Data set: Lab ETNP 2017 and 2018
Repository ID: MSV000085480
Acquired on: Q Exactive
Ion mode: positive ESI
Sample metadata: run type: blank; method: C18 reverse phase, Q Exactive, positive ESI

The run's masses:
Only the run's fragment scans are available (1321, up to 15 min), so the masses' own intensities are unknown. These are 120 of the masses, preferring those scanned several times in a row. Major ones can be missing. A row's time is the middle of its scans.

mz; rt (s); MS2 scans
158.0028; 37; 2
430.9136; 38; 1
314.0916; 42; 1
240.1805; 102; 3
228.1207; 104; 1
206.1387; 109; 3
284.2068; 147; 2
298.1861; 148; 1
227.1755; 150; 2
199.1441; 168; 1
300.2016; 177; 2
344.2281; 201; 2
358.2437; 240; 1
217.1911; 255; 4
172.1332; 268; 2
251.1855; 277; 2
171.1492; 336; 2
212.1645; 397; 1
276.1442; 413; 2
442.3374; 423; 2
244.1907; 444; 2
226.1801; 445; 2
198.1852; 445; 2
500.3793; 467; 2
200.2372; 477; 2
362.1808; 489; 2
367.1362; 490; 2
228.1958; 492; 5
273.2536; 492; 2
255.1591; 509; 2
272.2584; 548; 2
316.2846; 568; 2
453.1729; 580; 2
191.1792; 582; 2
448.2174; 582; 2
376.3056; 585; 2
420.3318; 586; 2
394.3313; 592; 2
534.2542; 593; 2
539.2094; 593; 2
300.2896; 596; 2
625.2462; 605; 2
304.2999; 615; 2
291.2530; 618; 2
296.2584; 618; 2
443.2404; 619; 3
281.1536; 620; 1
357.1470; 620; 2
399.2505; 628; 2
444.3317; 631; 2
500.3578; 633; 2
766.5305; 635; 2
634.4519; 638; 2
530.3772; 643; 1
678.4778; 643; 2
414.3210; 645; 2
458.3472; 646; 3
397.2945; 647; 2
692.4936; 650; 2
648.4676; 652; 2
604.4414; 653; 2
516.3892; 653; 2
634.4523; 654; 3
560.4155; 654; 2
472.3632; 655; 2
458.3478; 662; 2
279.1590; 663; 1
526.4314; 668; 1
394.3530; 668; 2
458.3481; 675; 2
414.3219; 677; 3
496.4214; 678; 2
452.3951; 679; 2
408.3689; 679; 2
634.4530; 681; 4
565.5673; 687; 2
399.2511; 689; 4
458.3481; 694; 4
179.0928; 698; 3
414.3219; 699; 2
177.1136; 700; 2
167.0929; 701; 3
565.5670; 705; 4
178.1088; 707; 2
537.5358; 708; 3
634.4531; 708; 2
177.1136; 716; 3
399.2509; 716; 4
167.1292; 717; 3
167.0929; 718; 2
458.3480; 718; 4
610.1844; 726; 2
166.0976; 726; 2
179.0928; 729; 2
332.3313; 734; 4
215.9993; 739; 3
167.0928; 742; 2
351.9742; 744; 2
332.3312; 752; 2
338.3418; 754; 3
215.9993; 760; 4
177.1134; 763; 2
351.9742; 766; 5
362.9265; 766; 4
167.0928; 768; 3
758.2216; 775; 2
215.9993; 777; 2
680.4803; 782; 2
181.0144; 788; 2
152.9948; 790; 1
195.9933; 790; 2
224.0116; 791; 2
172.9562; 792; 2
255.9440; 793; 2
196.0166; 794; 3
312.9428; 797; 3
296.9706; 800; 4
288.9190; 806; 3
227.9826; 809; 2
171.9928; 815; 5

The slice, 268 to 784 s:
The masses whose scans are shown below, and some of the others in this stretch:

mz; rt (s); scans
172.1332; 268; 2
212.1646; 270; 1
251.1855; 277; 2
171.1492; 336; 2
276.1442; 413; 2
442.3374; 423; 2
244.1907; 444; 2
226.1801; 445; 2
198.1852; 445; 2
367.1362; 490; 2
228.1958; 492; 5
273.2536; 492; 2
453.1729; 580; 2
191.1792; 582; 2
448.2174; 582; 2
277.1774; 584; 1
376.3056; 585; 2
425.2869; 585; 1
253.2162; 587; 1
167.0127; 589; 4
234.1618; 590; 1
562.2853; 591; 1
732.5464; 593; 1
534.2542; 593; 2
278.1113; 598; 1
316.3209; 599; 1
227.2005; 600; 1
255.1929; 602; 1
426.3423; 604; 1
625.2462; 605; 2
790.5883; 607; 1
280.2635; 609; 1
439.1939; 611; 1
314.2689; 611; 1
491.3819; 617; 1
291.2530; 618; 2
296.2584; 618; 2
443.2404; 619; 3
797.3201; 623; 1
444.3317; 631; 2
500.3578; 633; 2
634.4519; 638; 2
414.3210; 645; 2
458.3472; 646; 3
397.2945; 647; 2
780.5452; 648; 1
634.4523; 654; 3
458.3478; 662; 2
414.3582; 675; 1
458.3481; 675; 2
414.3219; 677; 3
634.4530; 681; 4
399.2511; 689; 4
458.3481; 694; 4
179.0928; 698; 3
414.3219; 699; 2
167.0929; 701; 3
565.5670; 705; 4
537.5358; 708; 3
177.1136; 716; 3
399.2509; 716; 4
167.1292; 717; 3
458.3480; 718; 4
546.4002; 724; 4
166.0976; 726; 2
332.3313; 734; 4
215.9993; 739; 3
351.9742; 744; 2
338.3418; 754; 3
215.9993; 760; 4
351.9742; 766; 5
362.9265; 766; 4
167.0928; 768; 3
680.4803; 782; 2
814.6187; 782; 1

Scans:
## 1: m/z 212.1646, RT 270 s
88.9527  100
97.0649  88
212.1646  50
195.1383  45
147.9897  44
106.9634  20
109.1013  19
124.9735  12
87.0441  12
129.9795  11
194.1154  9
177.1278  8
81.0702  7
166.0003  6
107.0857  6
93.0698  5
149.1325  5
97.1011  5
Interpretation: The ion is C12H22NO2+.

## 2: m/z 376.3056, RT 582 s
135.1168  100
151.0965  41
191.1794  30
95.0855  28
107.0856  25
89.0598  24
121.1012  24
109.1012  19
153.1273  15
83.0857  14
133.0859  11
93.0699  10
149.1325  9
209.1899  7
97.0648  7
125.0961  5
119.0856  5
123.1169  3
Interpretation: Ion C20H42NO5+, likely [M+NH4]+ of C20H38O5; structure open.
Fragment ions:
- 83.0857: C6H11+
- 93.0699: C7H9+
- 95.0855: C7H11+
- 97.0648: C6H9O+
- 107.0856: C8H11+
- 109.1012: C8H13+
- 119.0856: C9H11+
- 121.1012: C9H13+
- 125.0961: C8H13O+
- 135.1168: C10H15+
- 149.1325: C11H17+
- 151.0965: C6H15O4+
- 153.1273: C10H17O+
- 191.1794: C14H23+

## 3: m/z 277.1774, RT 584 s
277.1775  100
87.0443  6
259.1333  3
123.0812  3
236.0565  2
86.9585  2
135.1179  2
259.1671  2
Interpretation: Best ion formula, uncertain: C15H26NaO3+.
Fragment ions:
- 87.0443: C4H7O2+ loss of C11H19NaO
- 123.0812: C8H11O+ loss of C7H15NaO2
- 135.1179: C10H15+ loss of C5H11NaO3
- 259.1671: C15H24NaO2+ loss of H2O
- 277.1775: precursor
Possible structures for C15H26O3 [M+Na]+ (probability):
- 0.14 Rhombitriol, C=C1CCCC2(C)CC(O)C(C(C)(C)O)CC12O
- 0.03 CC(=O)CCCC1(C)CCC(C(C)(C)O)CC1=O
- 0.83 something else

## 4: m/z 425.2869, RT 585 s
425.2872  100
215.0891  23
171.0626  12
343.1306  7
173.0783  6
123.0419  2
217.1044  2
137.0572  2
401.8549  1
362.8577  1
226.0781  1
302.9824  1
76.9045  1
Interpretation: Best ion formula, uncertain: C22H42NaO6+.
Fragment ions:
- 123.0419: C5H8NaO2+
- 137.0572: C6H10NaO2+
- 171.0626: C6H12NaO4+
- 173.0783: C6H14NaO4+
- 215.0891: C8H16NaO5+
- 217.1044: C8H18NaO5+
- 425.2872: precursor

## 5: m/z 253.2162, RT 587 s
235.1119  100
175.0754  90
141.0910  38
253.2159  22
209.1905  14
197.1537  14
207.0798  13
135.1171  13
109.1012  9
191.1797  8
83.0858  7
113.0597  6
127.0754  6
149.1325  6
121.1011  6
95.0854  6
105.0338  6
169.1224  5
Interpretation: Best ion formula, uncertain: C16H29O2+. Much of the strong signal is not assigned to this ion.

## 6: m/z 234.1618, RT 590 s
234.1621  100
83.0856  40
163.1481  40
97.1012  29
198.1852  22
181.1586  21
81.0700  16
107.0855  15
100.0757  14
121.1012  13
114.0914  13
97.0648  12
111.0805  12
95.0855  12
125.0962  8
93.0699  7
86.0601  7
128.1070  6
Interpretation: Tentatively 12-chlorododecanamide, NC(=O)CCCCCCCCCCCCl or a related isomer (C12H24ClNO, [M+H]+).
Fragment ions:
- 81.0700: C6H9+
- 83.0856: C6H11+ loss of C6H14ClNO
- 86.0601: C4H8NO+ loss of C8H17Cl
- 93.0699: C7H9+
- 95.0855: C7H11+
- 97.0648: C6H9O+
- 97.1012: C7H13+ loss of C5H12ClNO
- 100.0757: C5H10NO+ loss of C7H15Cl
- 107.0855: C8H11+
- 111.0805: C7H11O+
- 114.0914: C6H12NO+ loss of C6H13Cl
- 121.1012: C9H13+
- 125.0962: C8H13O+
- 128.1070: C7H14NO+ loss of C5H11Cl
- 198.1852: C12H24NO+ loss of HCl
- 234.1621: precursor

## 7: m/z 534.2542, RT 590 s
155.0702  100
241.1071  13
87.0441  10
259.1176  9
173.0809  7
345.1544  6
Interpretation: Tentatively CC1CC(=O)OC(C)CC(=O)OC(C)CC(=O)OC(C)CC(=O)OC(C)CC(=O)OC(C)CC(=O)O1 (C24H36O12, [M+NH4]+).
Fragment ions:
- 87.0441: C4H7O2+
- 155.0702: C8H11O3+
- 173.0809: C8H13O4+
- 241.1071: C12H17O5+
- 259.1176: C12H19O6+
- 345.1544: C16H25O8+ loss of C8H15NO4
Possible structures for C24H36O12 [M+NH4]+ (probability):
- 0.61 CC1CC(=O)OC(C)CC(=O)OC(C)CC(=O)OC(C)CC(=O)OC(C)CC(=O)OC(C)CC(=O)O1
- 0.09 CCC1OC(=O)C(CC)OC(=O)C(CC)OC(=O)C(CC)OC(=O)C(CC)OC(=O)C(CC)OC1=O
- 0.30 something else

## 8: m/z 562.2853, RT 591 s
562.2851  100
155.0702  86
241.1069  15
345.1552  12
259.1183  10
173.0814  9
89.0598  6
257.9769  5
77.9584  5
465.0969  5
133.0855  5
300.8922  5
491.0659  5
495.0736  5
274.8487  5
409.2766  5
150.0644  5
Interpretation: Fragments with one fitting formula: 155.0702 C8H11O3+, 89.0598 C4H9O2+.

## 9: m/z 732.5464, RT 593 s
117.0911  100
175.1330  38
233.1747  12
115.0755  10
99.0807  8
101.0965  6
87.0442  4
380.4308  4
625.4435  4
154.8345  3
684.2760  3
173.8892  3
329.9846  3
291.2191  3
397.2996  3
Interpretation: [M+NH4]+ of C36H74O13, probably PPG (12), CC(O)COC(C)COC(C)COC(C)COC(C)COC(C)COC(C)COC(C)COC(C)COC(C)COC(C)COC(C)CO. Class: Organooxygen compounds.
Fragment ions:
- 87.0442: C4H7O2+
- 99.0807: C6H11O+
- 101.0965: C6H13O+
- 115.0755: C6H11O2+
- 117.0911: C6H13O2+
- 175.1330: C9H19O3+
- 233.1747: C12H25O4+
Possible structures for C36H74O13 [M+NH4]+ (probability):
- 0.88 PPG (12), CC(O)COC(C)COC(C)COC(C)COC(C)COC(C)COC(C)COC(C)COC(C)COC(C)COC(C)COC(C)CO
- 0.12 something else

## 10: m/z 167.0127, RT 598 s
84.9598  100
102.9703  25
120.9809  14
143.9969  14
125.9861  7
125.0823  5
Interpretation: Likely inorganic or metal-containing ion.

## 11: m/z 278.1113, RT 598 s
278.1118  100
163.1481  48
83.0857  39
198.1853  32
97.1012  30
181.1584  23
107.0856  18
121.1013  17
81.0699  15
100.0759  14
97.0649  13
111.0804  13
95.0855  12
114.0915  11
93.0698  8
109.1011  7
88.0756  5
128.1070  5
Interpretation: Ion C12H25BrNO+, likely [M+H]+ of C12H24BrNO; structure open.
Fragment ions:
- 81.0699: C6H9+
- 83.0857: C6H11+ loss of C6H14BrNO
- 88.0756: C4H10NO+ loss of C8H15Br
- 93.0698: C7H9+
- 95.0855: C7H11+
- 97.0649: C6H9O+
- 97.1012: C7H13+ loss of C5H12BrNO
- 100.0759: C5H10NO+ loss of C7H15Br
- 107.0856: C8H11+
- 109.1011: C8H13+
- 111.0804: C7H11O+
- 114.0915: C6H12NO+ loss of C6H13Br
- 121.1013: C9H13+
- 128.1070: C7H14NO+ loss of C5H11Br
- 198.1853: C12H24NO+ loss of HBr
- 278.1118: precursor
Possible structures for C12H24BrNO [M+H]+ (probability):
- 0.37 12-bromododecanamide, NC(=O)CCCCCCCCCCCBr
- 0.63 something else

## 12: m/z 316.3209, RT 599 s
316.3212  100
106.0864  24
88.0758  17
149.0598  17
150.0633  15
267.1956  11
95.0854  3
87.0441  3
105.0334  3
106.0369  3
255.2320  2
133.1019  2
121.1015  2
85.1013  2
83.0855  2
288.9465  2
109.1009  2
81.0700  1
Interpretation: The ion is C19H42NO2+.

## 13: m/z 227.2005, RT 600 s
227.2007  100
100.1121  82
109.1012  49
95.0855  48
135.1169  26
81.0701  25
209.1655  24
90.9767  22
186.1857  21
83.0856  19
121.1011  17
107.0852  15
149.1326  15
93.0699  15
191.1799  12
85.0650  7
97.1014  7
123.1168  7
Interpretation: Ion C14H27O2+, likely [M+H]+ of C14H26O2; structure open.
Fragment ions:
- 81.0701: C6H9+ loss of C8H18O2
- 83.0856: C6H11+ loss of C8H16O2
- 85.0650: C5H9O+ loss of C9H18O
- 93.0699: C7H9+
- 95.0855: C7H11+ loss of C7H16O2
- 97.1014: C7H13+ loss of C7H14O2
- 107.0852: C8H11+
- 109.1012: C8H13+ loss of C6H14O2
- 121.1011: C9H13+
- 123.1168: C9H15+ loss of C5H12O2
- 149.1326: C11H17+
- 191.1799: C14H23+ loss of 2 H2O
- 227.2007: precursor

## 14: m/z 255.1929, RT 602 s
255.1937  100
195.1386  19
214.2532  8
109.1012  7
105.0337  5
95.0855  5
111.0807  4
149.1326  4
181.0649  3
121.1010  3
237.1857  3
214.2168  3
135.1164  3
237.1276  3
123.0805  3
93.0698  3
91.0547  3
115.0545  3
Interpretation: Best ion formula, uncertain: C13H28NaO3+. This ion alone may not settle the call.

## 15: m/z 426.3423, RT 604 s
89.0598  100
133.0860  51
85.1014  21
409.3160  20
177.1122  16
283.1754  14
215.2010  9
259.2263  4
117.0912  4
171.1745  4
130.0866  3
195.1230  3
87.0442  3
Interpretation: Tentatively CCCCCCCCCOCCOCCOCCOCCOCCOCCO (C21H44O7, [M+NH4]+). Class: Organooxygen compounds.
Fragment ions:
- 85.1014: C6H13+
- 89.0598: C4H9O2+
- 133.0860: C6H13O3+
- 177.1122: C8H17O4+
- 215.2010: C13H27O2+
- 283.1754: C12H27O7+ loss of C9H21N
- 409.3160: C21H45O7+ loss of NH3
Possible structures for C21H44O7 [M+NH4]+ (probability):
- 0.66 CCCCCCCCCOCCOCCOCCOCCOCCOCCO
- 0.34 something else

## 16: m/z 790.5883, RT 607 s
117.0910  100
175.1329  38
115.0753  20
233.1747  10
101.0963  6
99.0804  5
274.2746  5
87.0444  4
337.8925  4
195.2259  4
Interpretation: [M+NH4]+ of C39H80O14, probably CC(O)COC(C)COC(C)COC(C)COC(C)COC(C)COC(C)COC(C)COC(C)COC(C)COC(C)COC(C)COC(C)CO.
Fragment ions:
- 99.0804: C6H11O+
- 101.0963: C6H13O+
- 115.0753: C6H11O2+
- 117.0910: C6H13O2+
- 175.1329: C9H19O3+
- 233.1747: C12H25O4+
- 274.2746: C16H36NO2+
Possible structures for C39H80O14 [M+NH4]+ (probability):
- 0.75 CC(O)COC(C)COC(C)COC(C)COC(C)COC(C)COC(C)COC(C)COC(C)COC(C)COC(C)COC(C)COC(C)CO
- 0.25 something else

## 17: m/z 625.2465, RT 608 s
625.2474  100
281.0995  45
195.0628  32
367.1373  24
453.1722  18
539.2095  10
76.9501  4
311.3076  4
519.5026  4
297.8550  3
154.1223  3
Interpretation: Tentatively CC1CC(=O)OC(C)CC(=O)OC(C)CC(=O)OC(C)CC(=O)OC(C)CC(=O)OC(C)CC(=O)OC(C)CC(=O)O1 (C28H42O14, [M+Na]+).
Fragment ions:
- 195.0628: C8H12NaO4+
- 281.0995: C12H18NaO6+
- 367.1373: C16H24NaO8+
- 453.1722: C20H30NaO10+ loss of C8H12O4
- 539.2095: C24H36NaO12+ loss of C4H6O2
- 625.2474: precursor
Possible structures for C28H42O14 [M+Na]+ (probability):
- 0.57 CC1CC(=O)OC(C)CC(=O)OC(C)CC(=O)OC(C)CC(=O)OC(C)CC(=O)OC(C)CC(=O)OC(C)CC(=O)O1
- 0.06 CCC1OC(=O)C(CC)OC(=O)C(CC)OC(=O)C(CC)OC(=O)C(CC)OC(=O)C(CC)OC(=O)C(CC)OC1=O
- 0.37 something else

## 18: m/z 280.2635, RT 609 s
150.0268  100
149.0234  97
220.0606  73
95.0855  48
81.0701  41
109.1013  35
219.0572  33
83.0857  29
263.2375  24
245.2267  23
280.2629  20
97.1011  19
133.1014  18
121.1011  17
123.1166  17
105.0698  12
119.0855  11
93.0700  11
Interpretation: Best ion formula, uncertain: C18H34NO+.
Fragment ions:
- 81.0701: C6H9+ loss of C12H25NO
- 83.0857: C6H11+ loss of C12H23NO
- 93.0700: C7H9+ loss of C11H25NO
- 95.0855: C7H11+ loss of C11H23NO
- 97.1011: C7H13+ loss of C11H21NO
- 105.0698: C8H9+
- 109.1013: C8H13+ loss of C10H21NO
- 119.0855: C9H11+
- 121.1011: C9H13+ loss of C9H21NO
- 123.1166: C9H15+ loss of C9H19NO
- 133.1014: C10H13+
- 245.2267: C18H29+ loss of H2O + NH3
- 263.2375: C18H31O+ loss of NH3
- 280.2629: precursor

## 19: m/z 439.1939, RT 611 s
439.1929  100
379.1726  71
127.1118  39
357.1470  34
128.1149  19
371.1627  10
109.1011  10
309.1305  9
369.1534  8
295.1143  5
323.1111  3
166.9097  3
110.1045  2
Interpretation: Ion C20H32NaO9+, likely [M+Na]+ of C20H32O9; structure open.
Fragment ions:
- 109.1011: C8H13+
- 127.1118: C8H15O+
- 295.1143: C13H20NaO6+ loss of C7H12O3
- 309.1305: C14H22NaO6+ loss of C6H10O3
- 323.1111: C14H20NaO7+ loss of C6H12O2
- 379.1726: C18H28NaO7+ loss of C2H4O2
- 439.1929: precursor

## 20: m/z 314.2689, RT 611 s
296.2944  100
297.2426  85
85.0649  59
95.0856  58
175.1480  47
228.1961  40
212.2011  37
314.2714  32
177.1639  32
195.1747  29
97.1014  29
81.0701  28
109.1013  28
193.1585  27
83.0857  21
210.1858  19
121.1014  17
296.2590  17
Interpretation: The ion is C18H36NO3+.
Fragment ions:
- 81.0701: C6H9+
- 83.0857: C6H11+
- 85.0649: C5H9O+
- 95.0856: C7H11+
- 97.1014: C7H13+
- 109.1013: C8H13+
- 121.1014: C9H13+
- 195.1747: C13H23O+ loss of C5H13NO2
- 210.1858: C13H24NO+ loss of C5H12O2
- 212.2011: C13H26NO+ loss of C5H10O2
- 228.1961: C13H26NO2+ loss of C5H10O
- 296.2590: C18H34NO2+ loss of H2O
- 297.2426: C18H33O3+ loss of NH3
- 314.2714: precursor

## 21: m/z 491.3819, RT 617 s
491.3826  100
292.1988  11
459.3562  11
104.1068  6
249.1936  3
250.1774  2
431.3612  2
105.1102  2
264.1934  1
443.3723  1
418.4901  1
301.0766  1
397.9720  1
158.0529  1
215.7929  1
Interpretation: Neutral losses: CH4O to 459.3562, C2H4O2 to 431.3612. Fragments with one fitting formula: 104.1068 C5H14NO+.

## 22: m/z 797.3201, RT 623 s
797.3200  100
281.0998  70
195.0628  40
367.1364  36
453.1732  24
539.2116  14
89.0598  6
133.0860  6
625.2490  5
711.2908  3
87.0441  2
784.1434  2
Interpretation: Ion C36H54NaO18+, likely [M+Na]+ of C36H54O18; structure open. Class: Carboxylic acids and derivatives.
Fragment ions:
- 89.0598: C4H9O2+
- 133.0860: C6H13O3+
- 195.0628: C8H12NaO4+
- 281.0998: C12H18NaO6+
- 367.1364: C16H24NaO8+
- 453.1732: C20H30NaO10+
- 797.3200: precursor
Possible structures for C36H54O18 [M+Na]+ (probability):
- 0.18 CC1CC(=O)OC(C)CC(=O)OC(C)CC(=O)OC(C)CC(=O)OC(C)CC(=O)OC(C)CC(=O)OC(C)CC(=O)OC(C)CC(=O)OC(C)CC(=O)O1 (in silico)
- 0.82 something else

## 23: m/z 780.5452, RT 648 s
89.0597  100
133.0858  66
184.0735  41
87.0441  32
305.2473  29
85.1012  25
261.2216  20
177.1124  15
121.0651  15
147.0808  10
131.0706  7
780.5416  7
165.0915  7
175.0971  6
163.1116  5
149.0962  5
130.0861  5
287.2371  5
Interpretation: Fragments with one fitting formula: 165.0915 C10H13O2+, 163.1116 C11H15O+, 149.0962 C10H13O+, 133.0858 C6H13O3+, 131.0706 C6H11O3+, 130.0861 C6H12NO2+, 121.0651 C8H9O+, 89.0597 C4H9O2+, 87.0441 C4H7O2+, 85.1012 C6H13+.

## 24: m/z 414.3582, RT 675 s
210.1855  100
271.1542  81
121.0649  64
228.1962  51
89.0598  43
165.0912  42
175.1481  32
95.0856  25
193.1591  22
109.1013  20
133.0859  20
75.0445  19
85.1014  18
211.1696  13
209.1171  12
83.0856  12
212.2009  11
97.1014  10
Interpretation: Best ion formula, uncertain: C24H48NO4+.
Fragment ions:
- 75.0445: C3H7O2+
- 83.0856: C6H11+
- 85.1014: C6H13+
- 95.0856: C7H11+
- 97.1014: C7H13+
- 109.1013: C8H13+
- 121.0649: C8H9O+
- 165.0912: C10H13O2+
- 175.1481: C13H19+
- 193.1591: C13H21O+
- 209.1171: C12H17O3+
- 210.1855: C13H24NO+
- 211.1696: C13H23O2+
- 212.2009: C13H26NO+
- 228.1962: C13H26NO2+ loss of C11H22O2

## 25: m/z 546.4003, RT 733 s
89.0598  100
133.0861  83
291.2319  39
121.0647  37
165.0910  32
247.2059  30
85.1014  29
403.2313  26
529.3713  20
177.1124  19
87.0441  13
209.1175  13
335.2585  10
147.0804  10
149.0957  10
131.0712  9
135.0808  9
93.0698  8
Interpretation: Tentatively CCCCCCCCCc1ccc(OCCOCCOCCOCCOCCOCCOCCO)cc1 or a related isomer (C29H52O8, [M+NH4]+).
Fragment ions:
- 85.1014: C6H13+
- 87.0441: C4H7O2+
- 93.0698: C7H9+
- 121.0647: C8H9O+
- 131.0712: C6H11O3+
- 135.0808: C9H11O+
- 147.0804: C10H11O+
- 149.0957: C10H13O+
- 165.0910: C10H13O2+
- 209.1175: C12H17O3+
- 247.2059: C17H27O+
- 291.2319: C19H31O2+
- 403.2313: C20H35O8+ loss of C9H21N
Possible structures for C29H52O8 [M+NH4]+ (probability):
- 0.22 CCCCCCCCCc1ccc(OCCOCCOCCOCCOCCOCCOCCO)cc1
- 0.18 CCCCCCC(C)(C)c1ccc(OCCOCCOCCOCCOCCOCCOCCO)cc1
- 0.60 something else

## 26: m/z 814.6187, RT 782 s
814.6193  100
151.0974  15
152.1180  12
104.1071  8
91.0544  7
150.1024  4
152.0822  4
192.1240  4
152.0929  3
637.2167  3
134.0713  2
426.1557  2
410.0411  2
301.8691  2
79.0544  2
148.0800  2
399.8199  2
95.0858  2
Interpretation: Fragments with one fitting formula: 152.1180 C8H14N3+, 152.0929 C6H10N5+, 152.0822 C7H10N3O+, 150.1024 C8H12N3+, 134.0713 C7H8N3+, 104.1071 C5H14NO+, 95.0858 C7H11+, 91.0544 C7H7+, 79.0544 C6H7+.

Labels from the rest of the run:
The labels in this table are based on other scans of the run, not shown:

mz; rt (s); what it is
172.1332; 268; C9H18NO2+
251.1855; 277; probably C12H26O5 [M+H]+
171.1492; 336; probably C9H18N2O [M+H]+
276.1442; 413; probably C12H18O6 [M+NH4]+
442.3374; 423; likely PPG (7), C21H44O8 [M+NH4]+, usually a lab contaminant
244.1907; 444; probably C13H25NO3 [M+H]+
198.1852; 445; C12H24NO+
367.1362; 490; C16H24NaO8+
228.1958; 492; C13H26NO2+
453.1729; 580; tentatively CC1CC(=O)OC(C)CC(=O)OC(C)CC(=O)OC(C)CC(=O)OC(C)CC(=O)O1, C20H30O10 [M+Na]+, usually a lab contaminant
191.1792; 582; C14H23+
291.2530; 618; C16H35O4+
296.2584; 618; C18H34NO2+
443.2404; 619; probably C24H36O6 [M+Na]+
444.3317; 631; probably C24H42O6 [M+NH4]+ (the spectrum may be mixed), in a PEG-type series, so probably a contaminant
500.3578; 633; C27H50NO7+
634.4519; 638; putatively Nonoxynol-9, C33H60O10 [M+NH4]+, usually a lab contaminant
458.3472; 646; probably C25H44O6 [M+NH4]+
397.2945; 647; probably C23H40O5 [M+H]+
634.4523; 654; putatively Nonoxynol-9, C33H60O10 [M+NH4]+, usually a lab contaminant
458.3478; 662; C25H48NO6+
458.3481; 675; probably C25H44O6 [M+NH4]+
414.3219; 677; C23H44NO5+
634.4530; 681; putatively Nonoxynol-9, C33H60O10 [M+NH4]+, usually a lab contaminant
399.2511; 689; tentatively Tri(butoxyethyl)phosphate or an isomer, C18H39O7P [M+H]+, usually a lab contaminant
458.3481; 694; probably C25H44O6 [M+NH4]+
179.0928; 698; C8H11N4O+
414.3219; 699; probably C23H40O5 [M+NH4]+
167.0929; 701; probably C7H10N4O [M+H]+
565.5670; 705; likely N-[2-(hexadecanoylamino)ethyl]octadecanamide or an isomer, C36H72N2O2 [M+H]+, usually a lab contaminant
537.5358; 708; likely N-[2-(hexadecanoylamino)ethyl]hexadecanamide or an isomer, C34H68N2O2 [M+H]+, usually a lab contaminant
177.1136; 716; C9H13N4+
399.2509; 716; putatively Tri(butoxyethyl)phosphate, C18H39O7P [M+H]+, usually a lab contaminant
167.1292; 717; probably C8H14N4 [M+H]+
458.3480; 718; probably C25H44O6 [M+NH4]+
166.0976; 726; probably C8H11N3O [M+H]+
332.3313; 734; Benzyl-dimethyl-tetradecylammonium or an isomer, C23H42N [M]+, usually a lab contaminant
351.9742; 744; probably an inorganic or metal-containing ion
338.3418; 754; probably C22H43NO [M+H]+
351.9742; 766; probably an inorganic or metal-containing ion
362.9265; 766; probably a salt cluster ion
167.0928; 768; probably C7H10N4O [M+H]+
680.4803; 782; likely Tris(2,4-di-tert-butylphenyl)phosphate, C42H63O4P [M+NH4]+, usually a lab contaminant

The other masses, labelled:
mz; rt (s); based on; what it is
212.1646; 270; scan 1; probably C12H22NO2+
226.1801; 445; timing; probably [M+H-H2O]+ of the molecule that gives 244.1907 (C13H25NO3)
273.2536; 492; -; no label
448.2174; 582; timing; probably [M+NH4]+ of the molecule that gives 453.1729 (C20H30O10), usually a lab contaminant
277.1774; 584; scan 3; tentatively C15H26NaO3+
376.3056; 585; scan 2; probably C20H38O5 [M+NH4]+
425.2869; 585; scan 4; tentatively C22H42NaO6+
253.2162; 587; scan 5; tentatively C16H29O2+ (the spectrum may be mixed)
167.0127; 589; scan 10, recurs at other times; probably an inorganic or metal-containing ion (perhaps background, or a peak's tail)
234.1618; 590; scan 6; tentatively 12-chlorododecanamide or an isomer, C12H24ClNO [M+H]+
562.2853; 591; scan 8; no label
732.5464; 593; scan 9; likely PPG (12), C36H74O13 [M+NH4]+, usually a lab contaminant
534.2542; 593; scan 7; tentatively CC1CC(=O)OC(C)CC(=O)OC(C)CC(=O)OC(C)CC(=O)OC(C)CC(=O)OC(C)CC(=O)O1, C24H36O12 [M+NH4]+, usually a lab contaminant
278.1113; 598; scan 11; probably C12H24BrNO [M+H]+
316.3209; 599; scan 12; probably C19H42NO2+
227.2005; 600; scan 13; probably C14H26O2 [M+H]+
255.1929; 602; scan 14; tentatively C13H28NaO3+
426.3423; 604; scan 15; tentatively CCCCCCCCCOCCOCCOCCOCCOCCOCCO, C21H44O7 [M+NH4]+, usually a lab contaminant
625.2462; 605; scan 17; tentatively CC1CC(=O)OC(C)CC(=O)OC(C)CC(=O)OC(C)CC(=O)OC(C)CC(=O)OC(C)CC(=O)OC(C)CC(=O)O1, C28H42O14 [M+Na]+, usually a lab contaminant
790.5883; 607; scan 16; likely CC(O)COC(C)COC(C)COC(C)COC(C)COC(C)COC(C)COC(C)COC(C)COC(C)COC(C)COC(C)COC(C)CO, C39H80O14 [M+NH4]+, usually a lab contaminant
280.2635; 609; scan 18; tentatively C18H34NO+
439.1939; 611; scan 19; probably C20H32O9 [M+Na]+
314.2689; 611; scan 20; C18H36NO3+
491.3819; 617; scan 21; no label
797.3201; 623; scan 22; probably C36H54O18 [M+Na]+
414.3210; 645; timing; probably [M+NH4]+ of the molecule that gives 397.2945 (C23H40O5)
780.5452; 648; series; probably a PEG-type polymer or detergent, one of a series with steps of C2H4O
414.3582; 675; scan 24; tentatively C24H48NO4+
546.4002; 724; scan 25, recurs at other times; tentatively CCCCCCCCCc1ccc(OCCOCCOCCOCCOCCOCCOCCO)cc1 or an isomer, C29H52O8 [M+NH4]+, usually a lab contaminant (perhaps background, or a peak's tail)
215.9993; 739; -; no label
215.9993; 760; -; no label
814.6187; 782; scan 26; no label

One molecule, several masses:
- At 444 s, 2 masses probably come from one molecule, C13H25NO3: 244.1907 [M+H]+ and 226.1801 [M+H-H2O]+.
- At 580 s, 2 masses probably come from one molecule, tentatively CC1CC(=O)OC(C)CC(=O)OC(C)CC(=O)OC(C)CC(=O)OC(C)CC(=O)O1 (C20H30O10), usually a lab contaminant: 453.1729 [M+Na]+ and 448.2174 [M+NH4]+.
- At 647 s, 2 masses probably come from one molecule, C23H40O5: 397.2945 [M+H]+ and 414.3210 [M+NH4]+.